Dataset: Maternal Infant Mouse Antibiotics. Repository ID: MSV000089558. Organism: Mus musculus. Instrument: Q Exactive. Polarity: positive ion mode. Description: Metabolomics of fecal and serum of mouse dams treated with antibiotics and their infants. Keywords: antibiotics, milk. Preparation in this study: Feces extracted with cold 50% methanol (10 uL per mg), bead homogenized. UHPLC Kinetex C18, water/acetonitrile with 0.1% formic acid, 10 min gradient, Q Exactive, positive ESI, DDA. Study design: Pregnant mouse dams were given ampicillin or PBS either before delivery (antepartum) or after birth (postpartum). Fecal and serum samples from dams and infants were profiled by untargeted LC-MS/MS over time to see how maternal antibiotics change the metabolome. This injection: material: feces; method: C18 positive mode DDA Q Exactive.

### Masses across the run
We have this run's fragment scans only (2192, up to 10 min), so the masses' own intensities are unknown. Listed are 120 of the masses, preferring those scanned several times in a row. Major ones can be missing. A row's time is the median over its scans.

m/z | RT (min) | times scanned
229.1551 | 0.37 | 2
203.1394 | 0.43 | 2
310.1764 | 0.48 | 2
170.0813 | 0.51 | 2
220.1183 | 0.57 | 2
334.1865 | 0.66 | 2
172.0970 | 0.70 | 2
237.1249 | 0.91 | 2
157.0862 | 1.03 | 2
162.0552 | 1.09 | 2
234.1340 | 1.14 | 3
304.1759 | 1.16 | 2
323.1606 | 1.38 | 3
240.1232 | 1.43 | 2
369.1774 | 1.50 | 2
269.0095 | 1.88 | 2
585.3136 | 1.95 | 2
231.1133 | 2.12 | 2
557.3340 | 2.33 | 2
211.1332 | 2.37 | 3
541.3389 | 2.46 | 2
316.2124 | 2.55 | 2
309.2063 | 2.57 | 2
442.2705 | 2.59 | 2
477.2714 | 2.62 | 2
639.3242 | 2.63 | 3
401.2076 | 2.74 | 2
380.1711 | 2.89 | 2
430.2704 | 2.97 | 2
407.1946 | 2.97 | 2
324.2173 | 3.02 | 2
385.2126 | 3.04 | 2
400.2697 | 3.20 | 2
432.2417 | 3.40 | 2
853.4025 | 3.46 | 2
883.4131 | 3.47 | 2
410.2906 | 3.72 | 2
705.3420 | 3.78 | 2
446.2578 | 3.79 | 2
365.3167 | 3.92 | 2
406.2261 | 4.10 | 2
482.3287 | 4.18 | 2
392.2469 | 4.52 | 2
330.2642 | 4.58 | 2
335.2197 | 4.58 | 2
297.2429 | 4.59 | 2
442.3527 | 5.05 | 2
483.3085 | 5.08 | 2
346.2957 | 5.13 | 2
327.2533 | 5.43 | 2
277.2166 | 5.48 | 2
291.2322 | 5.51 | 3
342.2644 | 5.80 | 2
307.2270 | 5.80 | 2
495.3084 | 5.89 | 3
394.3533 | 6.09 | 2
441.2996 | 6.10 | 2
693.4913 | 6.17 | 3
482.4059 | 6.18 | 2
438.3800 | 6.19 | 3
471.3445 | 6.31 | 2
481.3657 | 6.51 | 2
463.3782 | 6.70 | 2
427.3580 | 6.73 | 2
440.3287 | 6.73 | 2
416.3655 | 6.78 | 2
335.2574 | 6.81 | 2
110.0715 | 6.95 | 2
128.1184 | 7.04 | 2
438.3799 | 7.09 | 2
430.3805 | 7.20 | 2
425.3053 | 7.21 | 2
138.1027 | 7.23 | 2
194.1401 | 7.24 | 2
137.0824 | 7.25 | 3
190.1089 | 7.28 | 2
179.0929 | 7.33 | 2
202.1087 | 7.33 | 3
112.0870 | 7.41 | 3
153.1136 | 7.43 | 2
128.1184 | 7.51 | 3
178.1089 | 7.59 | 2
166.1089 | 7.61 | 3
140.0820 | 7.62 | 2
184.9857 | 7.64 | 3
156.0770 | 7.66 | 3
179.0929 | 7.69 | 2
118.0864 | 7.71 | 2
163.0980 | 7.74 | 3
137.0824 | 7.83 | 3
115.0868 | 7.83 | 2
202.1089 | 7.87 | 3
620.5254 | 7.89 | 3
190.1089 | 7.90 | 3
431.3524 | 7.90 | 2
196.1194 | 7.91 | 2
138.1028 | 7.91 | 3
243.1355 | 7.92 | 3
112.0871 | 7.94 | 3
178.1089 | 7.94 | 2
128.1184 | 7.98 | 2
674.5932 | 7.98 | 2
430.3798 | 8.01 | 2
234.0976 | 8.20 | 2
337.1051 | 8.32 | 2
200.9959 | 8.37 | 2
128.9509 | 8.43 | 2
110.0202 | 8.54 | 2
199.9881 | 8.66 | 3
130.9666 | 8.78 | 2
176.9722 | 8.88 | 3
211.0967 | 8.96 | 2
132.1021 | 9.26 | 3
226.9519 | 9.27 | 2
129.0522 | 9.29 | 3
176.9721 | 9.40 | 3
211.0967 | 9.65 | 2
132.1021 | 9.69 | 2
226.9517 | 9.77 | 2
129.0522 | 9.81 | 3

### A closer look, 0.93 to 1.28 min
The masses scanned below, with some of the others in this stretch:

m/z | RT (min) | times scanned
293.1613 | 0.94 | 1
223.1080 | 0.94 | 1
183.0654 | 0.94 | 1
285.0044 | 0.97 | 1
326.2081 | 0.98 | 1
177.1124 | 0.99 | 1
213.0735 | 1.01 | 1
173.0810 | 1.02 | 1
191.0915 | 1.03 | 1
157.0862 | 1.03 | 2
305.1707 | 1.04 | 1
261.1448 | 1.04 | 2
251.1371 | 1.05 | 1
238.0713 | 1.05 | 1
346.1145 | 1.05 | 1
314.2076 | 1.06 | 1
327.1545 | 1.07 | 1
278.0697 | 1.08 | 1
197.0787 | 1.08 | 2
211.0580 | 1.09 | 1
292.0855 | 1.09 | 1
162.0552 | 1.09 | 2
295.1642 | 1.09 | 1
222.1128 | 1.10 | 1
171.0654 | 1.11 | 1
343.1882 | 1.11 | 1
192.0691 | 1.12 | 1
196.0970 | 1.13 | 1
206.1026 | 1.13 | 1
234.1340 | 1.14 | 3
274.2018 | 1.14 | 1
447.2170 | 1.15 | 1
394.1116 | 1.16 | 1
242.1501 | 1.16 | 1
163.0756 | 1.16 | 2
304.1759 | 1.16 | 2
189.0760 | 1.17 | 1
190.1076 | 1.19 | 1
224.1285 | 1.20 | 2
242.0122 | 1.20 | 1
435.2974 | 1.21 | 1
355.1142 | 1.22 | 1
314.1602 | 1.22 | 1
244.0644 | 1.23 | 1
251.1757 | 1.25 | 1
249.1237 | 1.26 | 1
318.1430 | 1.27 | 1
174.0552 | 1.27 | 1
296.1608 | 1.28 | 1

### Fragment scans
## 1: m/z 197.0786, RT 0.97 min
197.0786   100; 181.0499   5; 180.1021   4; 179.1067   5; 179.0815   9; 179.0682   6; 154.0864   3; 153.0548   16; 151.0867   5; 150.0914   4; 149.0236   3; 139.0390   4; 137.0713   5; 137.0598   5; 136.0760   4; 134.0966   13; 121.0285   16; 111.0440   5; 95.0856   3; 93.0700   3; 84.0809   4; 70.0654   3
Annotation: Precursor loses H2O to 179.0682. Small ions: 153.0548 C8H9O3+, 151.0867 C8H11N2O+, 139.0390 C7H7O3+, 137.0713 C7H9N2O+, 95.0856 C7H11+. No formula scored well. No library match.

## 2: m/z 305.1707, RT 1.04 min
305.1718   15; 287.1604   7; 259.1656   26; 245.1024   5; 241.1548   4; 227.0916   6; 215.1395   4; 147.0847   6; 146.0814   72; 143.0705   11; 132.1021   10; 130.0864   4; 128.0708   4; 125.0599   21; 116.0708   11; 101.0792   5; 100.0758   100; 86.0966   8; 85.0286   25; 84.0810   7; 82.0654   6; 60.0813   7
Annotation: C13H25N2O6+; most likely C13H24N2O6 as [M+H]+. No structure assigned. (p = 1.00). Likely class: Carboxylic acids and derivatives.
Fragment ions:
m/z 305.1718 C13H25N2O6+ (precursor)
m/z 287.1604 C13H23N2O5+ (H2O lost)
m/z 259.1656 C12H23N2O4+ (CH2O2 lost)
m/z 245.1024 C11H17O6+ (C2H8N2 lost)
m/z 227.0916 C11H15O5+
m/z 146.0814 C6H12NO3+
m/z 143.0705 C7H11O3+
m/z 132.1021 C6H14NO2+
m/z 128.0708 C6H10NO2+
m/z 125.0599 C7H9O2+
m/z 116.0708 C5H10NO2+
m/z 100.0758 C5H10NO+
m/z 86.0966 C5H12N+
m/z 85.0286 C4H5O2+
m/z 84.0810 C5H10N+
m/z 82.0654 C5H8N+
m/z 60.0813 C3H10N+

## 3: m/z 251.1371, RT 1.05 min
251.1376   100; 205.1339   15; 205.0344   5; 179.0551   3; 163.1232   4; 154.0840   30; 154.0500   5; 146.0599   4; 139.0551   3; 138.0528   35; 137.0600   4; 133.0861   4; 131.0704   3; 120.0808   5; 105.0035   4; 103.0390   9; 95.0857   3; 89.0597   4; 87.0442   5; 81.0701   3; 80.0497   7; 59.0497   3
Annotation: C11H20N2NaO3+; most likely C11H20N2O3 as [M+Na]+. No structure assigned. (p = 0.89). Likely class: Carboxylic acids and derivatives. This scan alone may not settle the call.
Fragment ions:
m/z 251.1376 C11H20N2NaO3+ (precursor)
m/z 163.1232 C10H15N2+
m/z 154.0840 C6H13NNaO2+ (C5H7NO lost)
m/z 154.0500 C7H8NO3+
m/z 146.0599 C9H8NO+
m/z 138.0528 C5H9NNaO2+
m/z 137.0600 C8H9O2+
m/z 131.0704 C6H11O3+
m/z 120.0808 C8H10N+
m/z 103.0390 C4H7O3+
m/z 95.0857 C7H11+
m/z 87.0442 C4H7O2+
m/z 81.0701 C6H9+
m/z 80.0497 C5H6N+
m/z 59.0497 C3H7O+
Candidates for C11H20N2O3 [M+Na]+, with the chance of each:
H-Ile-Pro-OH, CCC(C)C(N)C(=O)N1CCCC1C(=O)O, p=10%
Leucylproline, CC(C)CC(N)C(=O)N1CCCC1C(=O)O, p=9%
not listed, p=81%

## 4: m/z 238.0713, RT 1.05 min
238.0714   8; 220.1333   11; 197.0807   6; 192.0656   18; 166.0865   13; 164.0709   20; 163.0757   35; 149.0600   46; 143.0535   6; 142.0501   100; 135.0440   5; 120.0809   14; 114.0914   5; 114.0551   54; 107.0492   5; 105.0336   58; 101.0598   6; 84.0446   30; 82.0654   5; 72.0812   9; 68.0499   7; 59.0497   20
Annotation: Likely O=C(CN1C(=O)CCC1C(=O)O)c1ccco1 (C11H11NO5, [M+H]+). (p = 0.73). Likely class: Carboxylic acids and derivatives.
Fragment ions:
m/z 238.0714 C11H12NO5+ (precursor)
m/z 192.0656 C10H10NO3+ (CH2O2 lost)
m/z 166.0865 C9H12NO2+ (C2O3 lost)
m/z 164.0709 C9H10NO2+ (C2H2O3 lost)
m/z 163.0757 C10H11O2+ (CHNO3 lost)
m/z 149.0600 C9H9O2+ (C2H3NO3 lost)
m/z 142.0501 C6H8NO3+ (piece *CN1C(=O)CCC1C(=O)O)
m/z 135.0440 C8H7O2+
m/z 120.0809 C8H10N+
m/z 114.0551 C5H8NO2+
m/z 107.0492 C7H7O+
m/z 105.0336 C7H5O+
m/z 101.0598 C5H9O2+
m/z 84.0446 C4H6NO+
m/z 82.0654 C5H8N+
m/z 68.0499 C4H6N+
m/z 59.0497 C3H7O+
Candidates for C11H11NO5 [M+H]+, with the chance of each:
O=C(CN1C(=O)CCC1C(=O)O)c1ccco1, p=73%
not listed, p=27%

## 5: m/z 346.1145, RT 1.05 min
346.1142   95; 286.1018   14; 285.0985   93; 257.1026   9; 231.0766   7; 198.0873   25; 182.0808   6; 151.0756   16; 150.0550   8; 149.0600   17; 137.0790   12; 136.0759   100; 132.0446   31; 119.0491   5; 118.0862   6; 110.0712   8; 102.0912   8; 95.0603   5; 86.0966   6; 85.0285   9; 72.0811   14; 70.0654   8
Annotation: Small ions: 151.0756 C9H11O2+, 136.0759 C8H10NO+, 118.0862 C5H12NO2+, 110.0712 C5H8N3+, 102.0912 C5H12NO+, 86.0966 C5H12N+, 85.0285 C4H5O2+, 72.0811 C4H10N+, 70.0654 C4H8N+. Possible markers: 136.0759 (tyrosine immonium). Tentative formulas, best first: C11H22N3NaO6P+, score 0.46. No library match.

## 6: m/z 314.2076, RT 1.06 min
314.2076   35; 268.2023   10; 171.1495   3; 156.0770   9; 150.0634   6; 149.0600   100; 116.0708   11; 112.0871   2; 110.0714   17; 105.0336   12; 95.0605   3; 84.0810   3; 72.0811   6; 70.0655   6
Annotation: C15H28N3O4+; most likely C15H27N3O4 as [M+H]+. No structure assigned. (p = 0.97).
Fragment ions:
m/z 314.2076 C15H28N3O4+ (precursor)
m/z 268.2023 C14H26N3O2+ (CH2O2 lost)
m/z 156.0770 C6H10N3O2+
m/z 149.0600 C9H9O2+
m/z 116.0708 C5H10NO2+
m/z 110.0714 C5H8N3+
m/z 105.0336 C7H5O+
m/z 72.0811 C4H10N+
m/z 70.0655 C4H8N+
Candidates for C15H27N3O4 [M+H]+, with the chance of each:
Val-Val-Pro, CC(C)C(N)C(=O)NC(C(=O)N1CCCC1C(=O)O)C(C)C, p=28%
not listed, p=72%

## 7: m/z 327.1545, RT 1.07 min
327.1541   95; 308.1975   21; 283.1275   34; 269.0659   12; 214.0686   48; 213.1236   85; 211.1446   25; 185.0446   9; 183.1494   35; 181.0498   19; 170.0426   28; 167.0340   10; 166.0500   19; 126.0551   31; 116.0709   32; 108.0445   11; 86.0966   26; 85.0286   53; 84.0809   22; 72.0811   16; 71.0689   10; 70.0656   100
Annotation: Small ions: 126.0551 C6H8NO2+, 116.0709 C5H10NO2+, 108.0445 C6H6NO+, 86.0966 C5H12N+, 85.0286 C4H5O2+, 84.0809 C5H10N+, 72.0811 C4H10N+, 70.0656 C4H8N+. Possible markers: 86.0966 (leucine or isoleucine immonium), 84.0809 (lysine or pipecolate immonium), 70.0656 (proline immonium). No formula scored well. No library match.

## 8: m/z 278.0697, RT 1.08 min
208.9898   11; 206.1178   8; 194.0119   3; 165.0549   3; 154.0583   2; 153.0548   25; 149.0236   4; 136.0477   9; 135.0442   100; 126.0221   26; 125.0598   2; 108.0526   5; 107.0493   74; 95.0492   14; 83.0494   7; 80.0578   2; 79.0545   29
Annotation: C10H16NO6S+; most likely C10H15NO6S as [M+H]+. No structure assigned. (p = 0.84).
Fragment ions:
m/z 153.0548 C8H9O3+
m/z 149.0236 C8H5O3+
m/z 135.0442 C8H7O2+
m/z 126.0221 C2H8NO3S+
m/z 107.0493 C7H7O+
m/z 95.0492 C6H7O+
m/z 83.0494 C5H7O+
m/z 79.0545 C6H7+

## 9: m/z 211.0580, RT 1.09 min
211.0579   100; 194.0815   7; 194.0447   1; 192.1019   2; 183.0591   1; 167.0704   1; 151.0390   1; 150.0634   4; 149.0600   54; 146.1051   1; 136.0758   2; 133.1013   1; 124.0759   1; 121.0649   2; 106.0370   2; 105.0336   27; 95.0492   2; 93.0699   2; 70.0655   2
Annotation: Composition C8H12NaO5+; not identified further. Another ion of the same compound would help confirm this.

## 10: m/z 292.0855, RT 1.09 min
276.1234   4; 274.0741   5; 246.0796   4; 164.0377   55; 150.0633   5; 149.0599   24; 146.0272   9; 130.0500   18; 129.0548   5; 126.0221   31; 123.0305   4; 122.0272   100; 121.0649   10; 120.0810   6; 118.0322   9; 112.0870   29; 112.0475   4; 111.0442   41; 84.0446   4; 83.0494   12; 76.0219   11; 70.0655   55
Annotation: C11H18NO6S+; most likely C11H17NO6S as [M+H]+. No structure assigned. (p = 0.97).
Fragment ions:
m/z 274.0741 C11H16NO5S+ (H2O lost)
m/z 164.0377 C5H10NO3S+
m/z 149.0599 C9H9O2+
m/z 146.0272 C5H8NO2S+
m/z 130.0500 C5H8NO3+
m/z 129.0548 C6H9O3+
m/z 126.0221 C2H8NO3S+
m/z 122.0272 C3H8NO2S+
m/z 121.0649 C8H9O+
m/z 120.0810 C8H10N+
m/z 118.0322 C4H8NOS+
m/z 111.0442 C6H7O2+
m/z 84.0446 C4H6NO+
m/z 83.0494 C5H7O+
m/z 76.0219 C2H6NS+
m/z 70.0655 C4H8N+

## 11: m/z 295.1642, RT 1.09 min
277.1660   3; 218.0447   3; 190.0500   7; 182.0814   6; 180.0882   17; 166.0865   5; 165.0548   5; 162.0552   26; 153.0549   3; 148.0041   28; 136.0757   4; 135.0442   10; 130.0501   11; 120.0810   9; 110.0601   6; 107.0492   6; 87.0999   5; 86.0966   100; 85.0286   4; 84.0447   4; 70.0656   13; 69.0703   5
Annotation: [M+H]+ of C15H22N2O4; probably H-Leu-Tyr-OH, CC(C)CC(N)C(=O)NC(Cc1ccc(O)cc1)C(=O)O or a near isomer. (p = 0.72). Likely class: Carboxylic acids and derivatives.
Fragment ions:
m/z 182.0814 C9H12NO3+
m/z 166.0865 C9H12NO2+
m/z 165.0548 C9H9O3+
m/z 162.0552 C9H8NO2+
m/z 135.0442 C8H7O2+
m/z 130.0501 C5H8NO3+
m/z 120.0810 C8H10N+
m/z 110.0601 C6H8NO+
m/z 107.0492 C7H7O+
m/z 86.0966 C5H12N+
m/z 70.0656 C4H8N+
m/z 69.0703 C5H9+

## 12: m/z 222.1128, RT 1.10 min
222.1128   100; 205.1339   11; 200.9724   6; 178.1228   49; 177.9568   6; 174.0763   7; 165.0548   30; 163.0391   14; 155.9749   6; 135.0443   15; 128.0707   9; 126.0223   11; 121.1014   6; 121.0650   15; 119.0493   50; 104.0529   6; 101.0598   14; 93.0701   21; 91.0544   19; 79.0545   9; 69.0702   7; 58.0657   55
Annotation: Composition C12H16NO3+; not identified further. (p = 1.00).
Fragment ions:
m/z 222.1128 C12H16NO3+ (precursor)
m/z 178.1228 C11H16NO+ (CO2 lost)
m/z 165.0548 C9H9O3+ (C3H7N lost)
m/z 163.0391 C9H7O3+ (C3H9N lost)
m/z 135.0443 C8H7O2+ (C4H9NO lost)
m/z 128.0707 C6H10NO2+ (C6H6O lost)
m/z 121.0650 C8H9O+
m/z 119.0493 C8H7O+
m/z 101.0598 C5H9O2+
m/z 93.0701 C7H9+
m/z 91.0544 C7H7+
m/z 79.0545 C6H7+
m/z 69.0702 C5H9+
m/z 58.0657 C3H8N+

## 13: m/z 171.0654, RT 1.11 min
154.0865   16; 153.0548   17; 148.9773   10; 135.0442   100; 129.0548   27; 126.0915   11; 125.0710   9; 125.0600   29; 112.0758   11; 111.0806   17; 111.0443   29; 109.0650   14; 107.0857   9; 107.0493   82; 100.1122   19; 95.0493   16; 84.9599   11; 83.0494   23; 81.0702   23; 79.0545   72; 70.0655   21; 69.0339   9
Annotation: Precursor loses 2 H2O to 135.0442, CH2O2 to 125.0600, C2H4O2 to 111.0443, CH2O2 + H2O to 107.0493. Small ions: 153.0548 C8H9O3+, 129.0548 C6H9O3+, 125.0710 C6H9N2O+, 125.0600 C7H9O2+, 111.0806 C7H11O+, 111.0443 C6H7O2+, 109.0650 C7H9O+, 107.0493 C7H7O+, 95.0493 C6H7O+, 83.0494 C5H7O+, 81.0702 C6H9+, 79.0545 C6H7+, 69.0339 C4H5O+. No formula scored well. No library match.

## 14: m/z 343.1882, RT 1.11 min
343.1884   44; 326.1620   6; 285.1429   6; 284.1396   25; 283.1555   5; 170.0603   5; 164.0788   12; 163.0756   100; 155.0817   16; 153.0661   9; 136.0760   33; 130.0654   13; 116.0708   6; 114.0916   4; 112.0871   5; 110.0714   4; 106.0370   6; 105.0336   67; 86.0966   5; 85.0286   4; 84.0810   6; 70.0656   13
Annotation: Best ion formula, uncertain: C17H23N6O2+. (p = 0.68).
Fragment ions:
m/z 343.1884 C17H23N6O2+ (precursor)
m/z 326.1620 C17H20N5O2+ (NH3 lost)
m/z 284.1396 C16H18N3O2+ (CH5N3 lost)
m/z 283.1555 C16H19N4O+ (CH4N2O lost)
m/z 170.0603 C11H8NO+
m/z 163.0756 C10H11O2+
m/z 155.0817 C7H11N2O2+
m/z 153.0661 C7H9N2O2+
m/z 136.0760 C8H10NO+
m/z 130.0654 C9H8N+
m/z 116.0708 C5H10NO2+
m/z 114.0916 C6H12NO+
m/z 112.0871 C5H10N3+
m/z 110.0714 C5H8N3+
m/z 105.0336 C7H5O+
m/z 86.0966 C5H12N+
m/z 85.0286 C4H5O2+
m/z 84.0810 C5H10N+
m/z 70.0656 C4H8N+
Candidates for C17H22N6O2 [M+H]+, with the chance of each:
NC(N)=NCCCC1NC(=O)C(Cc2c[nH]c3ccccc23)NC1=O, p=23%
not listed, p=77%

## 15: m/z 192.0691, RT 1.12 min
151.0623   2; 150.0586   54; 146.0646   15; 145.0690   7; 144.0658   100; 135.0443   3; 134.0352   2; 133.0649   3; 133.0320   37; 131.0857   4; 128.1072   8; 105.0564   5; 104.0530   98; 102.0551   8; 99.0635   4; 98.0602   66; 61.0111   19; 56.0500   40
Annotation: Level 2: N-acetyl-dl-methionine | C7H13NO3S | [M+H]+ | C(C)(=O)NC(CCSC)C(=O)O The spectrum does not separate it from CCCC(=O)NC(CS)C(=O)O. Class: Organic acids and derivatives > Carboxylic acids and derivatives.
Fragment ions:
m/z 150.0586 C5H12NO2S+ (C2H2O lost)
m/z 146.0646 C6H12NOS+ (CH2O2 lost)
m/z 144.0658 C6H10NO3+ (CH4S lost)
m/z 133.0320 C5H9O2S+ (C2H5NO lost)
m/z 104.0530 C4H10NS+ (C3H4O3 lost)
m/z 102.0551 C4H8NO2+ (C3H6OS lost)
m/z 98.0602 C5H8NO+ (C2H6O2S lost)
m/z 61.0111 C2H5S+
m/z 56.0500 C3H6N+

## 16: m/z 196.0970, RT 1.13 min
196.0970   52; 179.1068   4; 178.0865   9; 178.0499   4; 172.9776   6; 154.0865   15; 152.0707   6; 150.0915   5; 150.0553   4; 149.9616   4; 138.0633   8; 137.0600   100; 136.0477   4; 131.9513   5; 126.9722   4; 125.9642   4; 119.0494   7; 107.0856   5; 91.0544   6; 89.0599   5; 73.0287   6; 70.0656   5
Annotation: Level 3: C10H13NO3 | [M+H]+ | N-Acetyldopamine or isomer | CC(=O)NCCc1ccc(O)c(O)c1.
Fragment ions:
m/z 196.0970 C10H14NO3+ (precursor)
m/z 178.0865 C10H12NO2+ (H2O lost)
m/z 154.0865 C8H12NO2+ (C2H2O lost)
m/z 137.0600 C8H9O2+ (C2H5NO lost)
m/z 119.0494 C8H7O+ (C2H7NO2 lost)
m/z 107.0856 C8H11+ (C2H3NO3 lost)
m/z 91.0544 C7H7+
m/z 89.0599 C4H9O2+

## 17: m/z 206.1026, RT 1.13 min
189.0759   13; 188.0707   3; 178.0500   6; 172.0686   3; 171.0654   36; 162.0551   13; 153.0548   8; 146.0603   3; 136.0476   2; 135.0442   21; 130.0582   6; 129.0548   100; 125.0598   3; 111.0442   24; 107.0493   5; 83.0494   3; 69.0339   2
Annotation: C8H16NO5+; most likely C8H12O5 as [M+NH4]+. No structure assigned. (p = 0.97).
Fragment ions:
m/z 189.0759 C8H13O5+ (NH3 lost)
m/z 171.0654 C8H11O4+ (H2O + NH3 lost)
m/z 153.0548 C8H9O3+ (2 H2O + NH3 lost)
m/z 135.0442 C8H7O2+
m/z 129.0548 C6H9O3+ (C2H7NO2 lost)
m/z 111.0442 C6H7O2+
m/z 107.0493 C7H7O+
Candidates for C8H12O5 [M+NH4]+, with the chance of each:
2-[(2S,5R)-5-(carboxymethyl)oxolan-2-yl]acetic acid, O=C(O)CC1CCC(CC(=O)O)O1, p=28%
not listed, p=72%

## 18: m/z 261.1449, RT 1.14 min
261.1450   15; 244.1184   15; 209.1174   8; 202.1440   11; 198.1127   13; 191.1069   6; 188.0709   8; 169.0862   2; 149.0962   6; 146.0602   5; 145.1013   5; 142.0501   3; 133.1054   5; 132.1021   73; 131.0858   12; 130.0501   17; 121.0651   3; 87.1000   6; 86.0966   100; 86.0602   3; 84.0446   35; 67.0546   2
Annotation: C11H20N2O5, [M+H]+: gamma-Glutamylleucine or an isomer (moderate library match). CC(C)CC(N=C(O)CCC(N)C(=O)O)C(=O)O.
Fragment ions:
m/z 261.1450 C11H21N2O5+ (precursor)
m/z 244.1184 C11H18NO5+ (NH3 lost)
m/z 198.1127 C10H16NO3+ (CH5NO2 lost)
m/z 169.0862 C9H13O3+ (C2H8N2O2 lost)
m/z 142.0501 C6H8NO3+
m/z 132.1021 C6H14NO2+
m/z 130.0501 C5H8NO3+
m/z 86.0966 C5H12N+
m/z 86.0602 C4H8NO+
m/z 84.0446 C4H6NO+

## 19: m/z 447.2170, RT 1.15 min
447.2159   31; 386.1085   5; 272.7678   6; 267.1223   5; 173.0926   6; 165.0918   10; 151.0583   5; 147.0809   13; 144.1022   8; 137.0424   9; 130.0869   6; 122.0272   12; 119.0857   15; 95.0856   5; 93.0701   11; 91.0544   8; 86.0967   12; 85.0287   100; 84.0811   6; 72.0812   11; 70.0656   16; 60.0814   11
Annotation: Small ions: 173.0926 C7H13N2O3+, 144.1022 C7H14NO2+, 130.0869 C6H12NO2+, 119.0857 C9H11+, 95.0856 C7H11+, 93.0701 C7H9+, 91.0544 C7H7+, 86.0967 C5H12N+, 85.0287 C4H5O2+, 84.0811 C5H10N+, 72.0812 C4H10N+, 70.0656 C4H8N+, 60.0814 C3H10N+. Possible markers: 85.0287 (the acylcarnitine marker), 70.0656 (proline immonium). Tentative formulas, best first: C20H35N2O7S+, score 0.17. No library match.

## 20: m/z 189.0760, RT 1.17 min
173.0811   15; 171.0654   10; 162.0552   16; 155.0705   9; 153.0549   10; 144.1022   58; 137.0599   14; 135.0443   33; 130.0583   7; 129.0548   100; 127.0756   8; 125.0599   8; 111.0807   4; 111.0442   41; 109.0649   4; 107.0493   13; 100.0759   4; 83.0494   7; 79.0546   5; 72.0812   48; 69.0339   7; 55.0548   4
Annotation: Elutes with scan 17, and together they fit one molecule, C8H12O5, as [M+NH4]+ there and [M+H]+ here. That would make the ion C8H13O5+.
Fragment ions:
m/z 171.0654 C8H11O4+ (H2O lost)
m/z 153.0549 C8H9O3+ (2 H2O lost)
m/z 135.0443 C8H7O2+ (3 H2O lost)
m/z 129.0548 C6H9O3+ (C2H4O2 lost)
m/z 127.0756 C7H11O2+ (CH2O3 lost)
m/z 125.0599 C7H9O2+ (CH2O2 + H2O lost)
m/z 111.0442 C6H7O2+ (C2H6O3 lost)
m/z 107.0493 C7H7O+
m/z 83.0494 C5H7O+
m/z 79.0546 C6H7+
m/z 69.0339 C4H5O+
m/z 55.0548 C4H7+

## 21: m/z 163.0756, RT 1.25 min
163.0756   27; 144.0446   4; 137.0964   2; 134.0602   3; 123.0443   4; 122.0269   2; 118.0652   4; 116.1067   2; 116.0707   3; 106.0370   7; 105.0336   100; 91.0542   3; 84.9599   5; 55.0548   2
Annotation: C10H11O2+; most likely C10H10O2 as [M+H]+. No structure assigned. (p = 0.97).
Fragment ions:
m/z 163.0756 C10H11O2+ (precursor)
m/z 123.0443 C7H7O2+ (C3H4 lost)
m/z 105.0336 C7H5O+ (C3H6O lost)
Candidates for C10H10O2 [M+H]+, with the chance of each:
Allyl benzoate, C=CCOC(=O)c1ccccc1, p=25%
Benzoylacetone, CC(=O)CC(=O)c1ccccc1, p=23%
1-cyclopenta-2,4-dien-1-ylidene-5-hydroxypent-3-en-2-one, O=C(C=CCO)C=C1C=CC=C1, p=13%
not listed, p=39%

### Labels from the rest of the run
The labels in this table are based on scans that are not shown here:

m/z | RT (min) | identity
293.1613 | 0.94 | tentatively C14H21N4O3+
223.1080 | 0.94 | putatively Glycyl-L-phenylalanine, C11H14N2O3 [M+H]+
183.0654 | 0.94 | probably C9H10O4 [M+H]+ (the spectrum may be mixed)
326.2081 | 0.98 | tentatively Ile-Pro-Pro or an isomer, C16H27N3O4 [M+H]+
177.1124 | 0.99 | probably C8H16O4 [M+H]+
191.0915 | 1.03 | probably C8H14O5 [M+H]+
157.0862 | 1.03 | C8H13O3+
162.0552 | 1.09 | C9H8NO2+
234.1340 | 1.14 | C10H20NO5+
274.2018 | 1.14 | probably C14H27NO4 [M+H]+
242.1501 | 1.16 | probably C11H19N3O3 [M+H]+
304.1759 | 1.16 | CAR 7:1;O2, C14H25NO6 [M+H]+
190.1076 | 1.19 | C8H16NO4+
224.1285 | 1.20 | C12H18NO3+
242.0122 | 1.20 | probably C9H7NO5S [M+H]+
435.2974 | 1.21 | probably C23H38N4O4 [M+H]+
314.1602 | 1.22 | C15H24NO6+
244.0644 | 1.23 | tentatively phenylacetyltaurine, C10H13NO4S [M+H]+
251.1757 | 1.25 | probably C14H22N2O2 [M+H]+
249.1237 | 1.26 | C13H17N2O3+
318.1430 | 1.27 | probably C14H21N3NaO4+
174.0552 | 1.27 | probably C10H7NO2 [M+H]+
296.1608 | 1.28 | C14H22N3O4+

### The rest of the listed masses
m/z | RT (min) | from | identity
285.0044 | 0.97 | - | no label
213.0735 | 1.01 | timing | probably [M+Na]+ of the molecule that gives 191.0915 (C8H14O5)
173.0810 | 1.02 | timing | probably [M+H-H2O]+ of the molecule that gives 191.0915 (C8H14O5)
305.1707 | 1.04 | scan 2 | probably C13H24N2O6 [M+H]+
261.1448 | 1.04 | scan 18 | tentatively gamma-Glutamylleucine or an isomer, C11H20N2O5 [M+H]+
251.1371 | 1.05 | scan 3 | probably C11H20N2O3 [M+Na]+
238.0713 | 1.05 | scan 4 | likely O=C(CN1C(=O)CCC1C(=O)O)c1ccco1, C11H11NO5 [M+H]+
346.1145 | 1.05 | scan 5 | no label
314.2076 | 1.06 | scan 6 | probably C15H27N3O4 [M+H]+
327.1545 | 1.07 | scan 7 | no label
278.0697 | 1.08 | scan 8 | probably C10H15NO6S [M+H]+
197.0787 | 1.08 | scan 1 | no label
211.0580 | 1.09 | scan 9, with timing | probably [M+Na]+ of the molecule that gives 206.1026 (C8H12O5)
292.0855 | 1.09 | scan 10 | probably C11H17NO6S [M+H]+
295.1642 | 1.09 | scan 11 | likely H-Leu-Tyr-OH or an isomer, C15H22N2O4 [M+H]+
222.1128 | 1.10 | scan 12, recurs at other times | C12H16NO3+ (perhaps background, or a peak's tail)
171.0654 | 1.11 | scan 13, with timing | probably [M+H-H2O]+ of the molecule that gives 206.1026 (C8H12O5)
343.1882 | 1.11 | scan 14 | tentatively C17H23N6O2+
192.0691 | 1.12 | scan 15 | putatively N-acetyl-dl-methionine or an isomer, C7H13NO3S [M+H]+
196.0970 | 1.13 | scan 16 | tentatively N-Acetyldopamine or an isomer, C10H13NO3 [M+H]+
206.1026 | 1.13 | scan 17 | probably C8H12O5 [M+NH4]+
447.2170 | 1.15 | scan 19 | no label
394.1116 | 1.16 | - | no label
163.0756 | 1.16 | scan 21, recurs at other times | probably C10H10O2 [M+H]+ (perhaps background, or a peak's tail)
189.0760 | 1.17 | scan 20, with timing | probably [M+H]+ of the molecule that gives 206.1026 (C8H12O5)
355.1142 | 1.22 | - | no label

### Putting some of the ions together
- At 1.03 min, 3 masses probably come from one molecule, C8H14O5: 191.0915 [M+H]+, 213.0735 [M+Na]+ and 173.0810 [M+H-H2O]+.
- At 1.13 min, 4 masses probably come from one molecule, C8H12O5: 206.1026 [M+NH4]+, 189.0760 [M+H]+, 211.0580 [M+Na]+ and 171.0654 [M+H-H2O]+.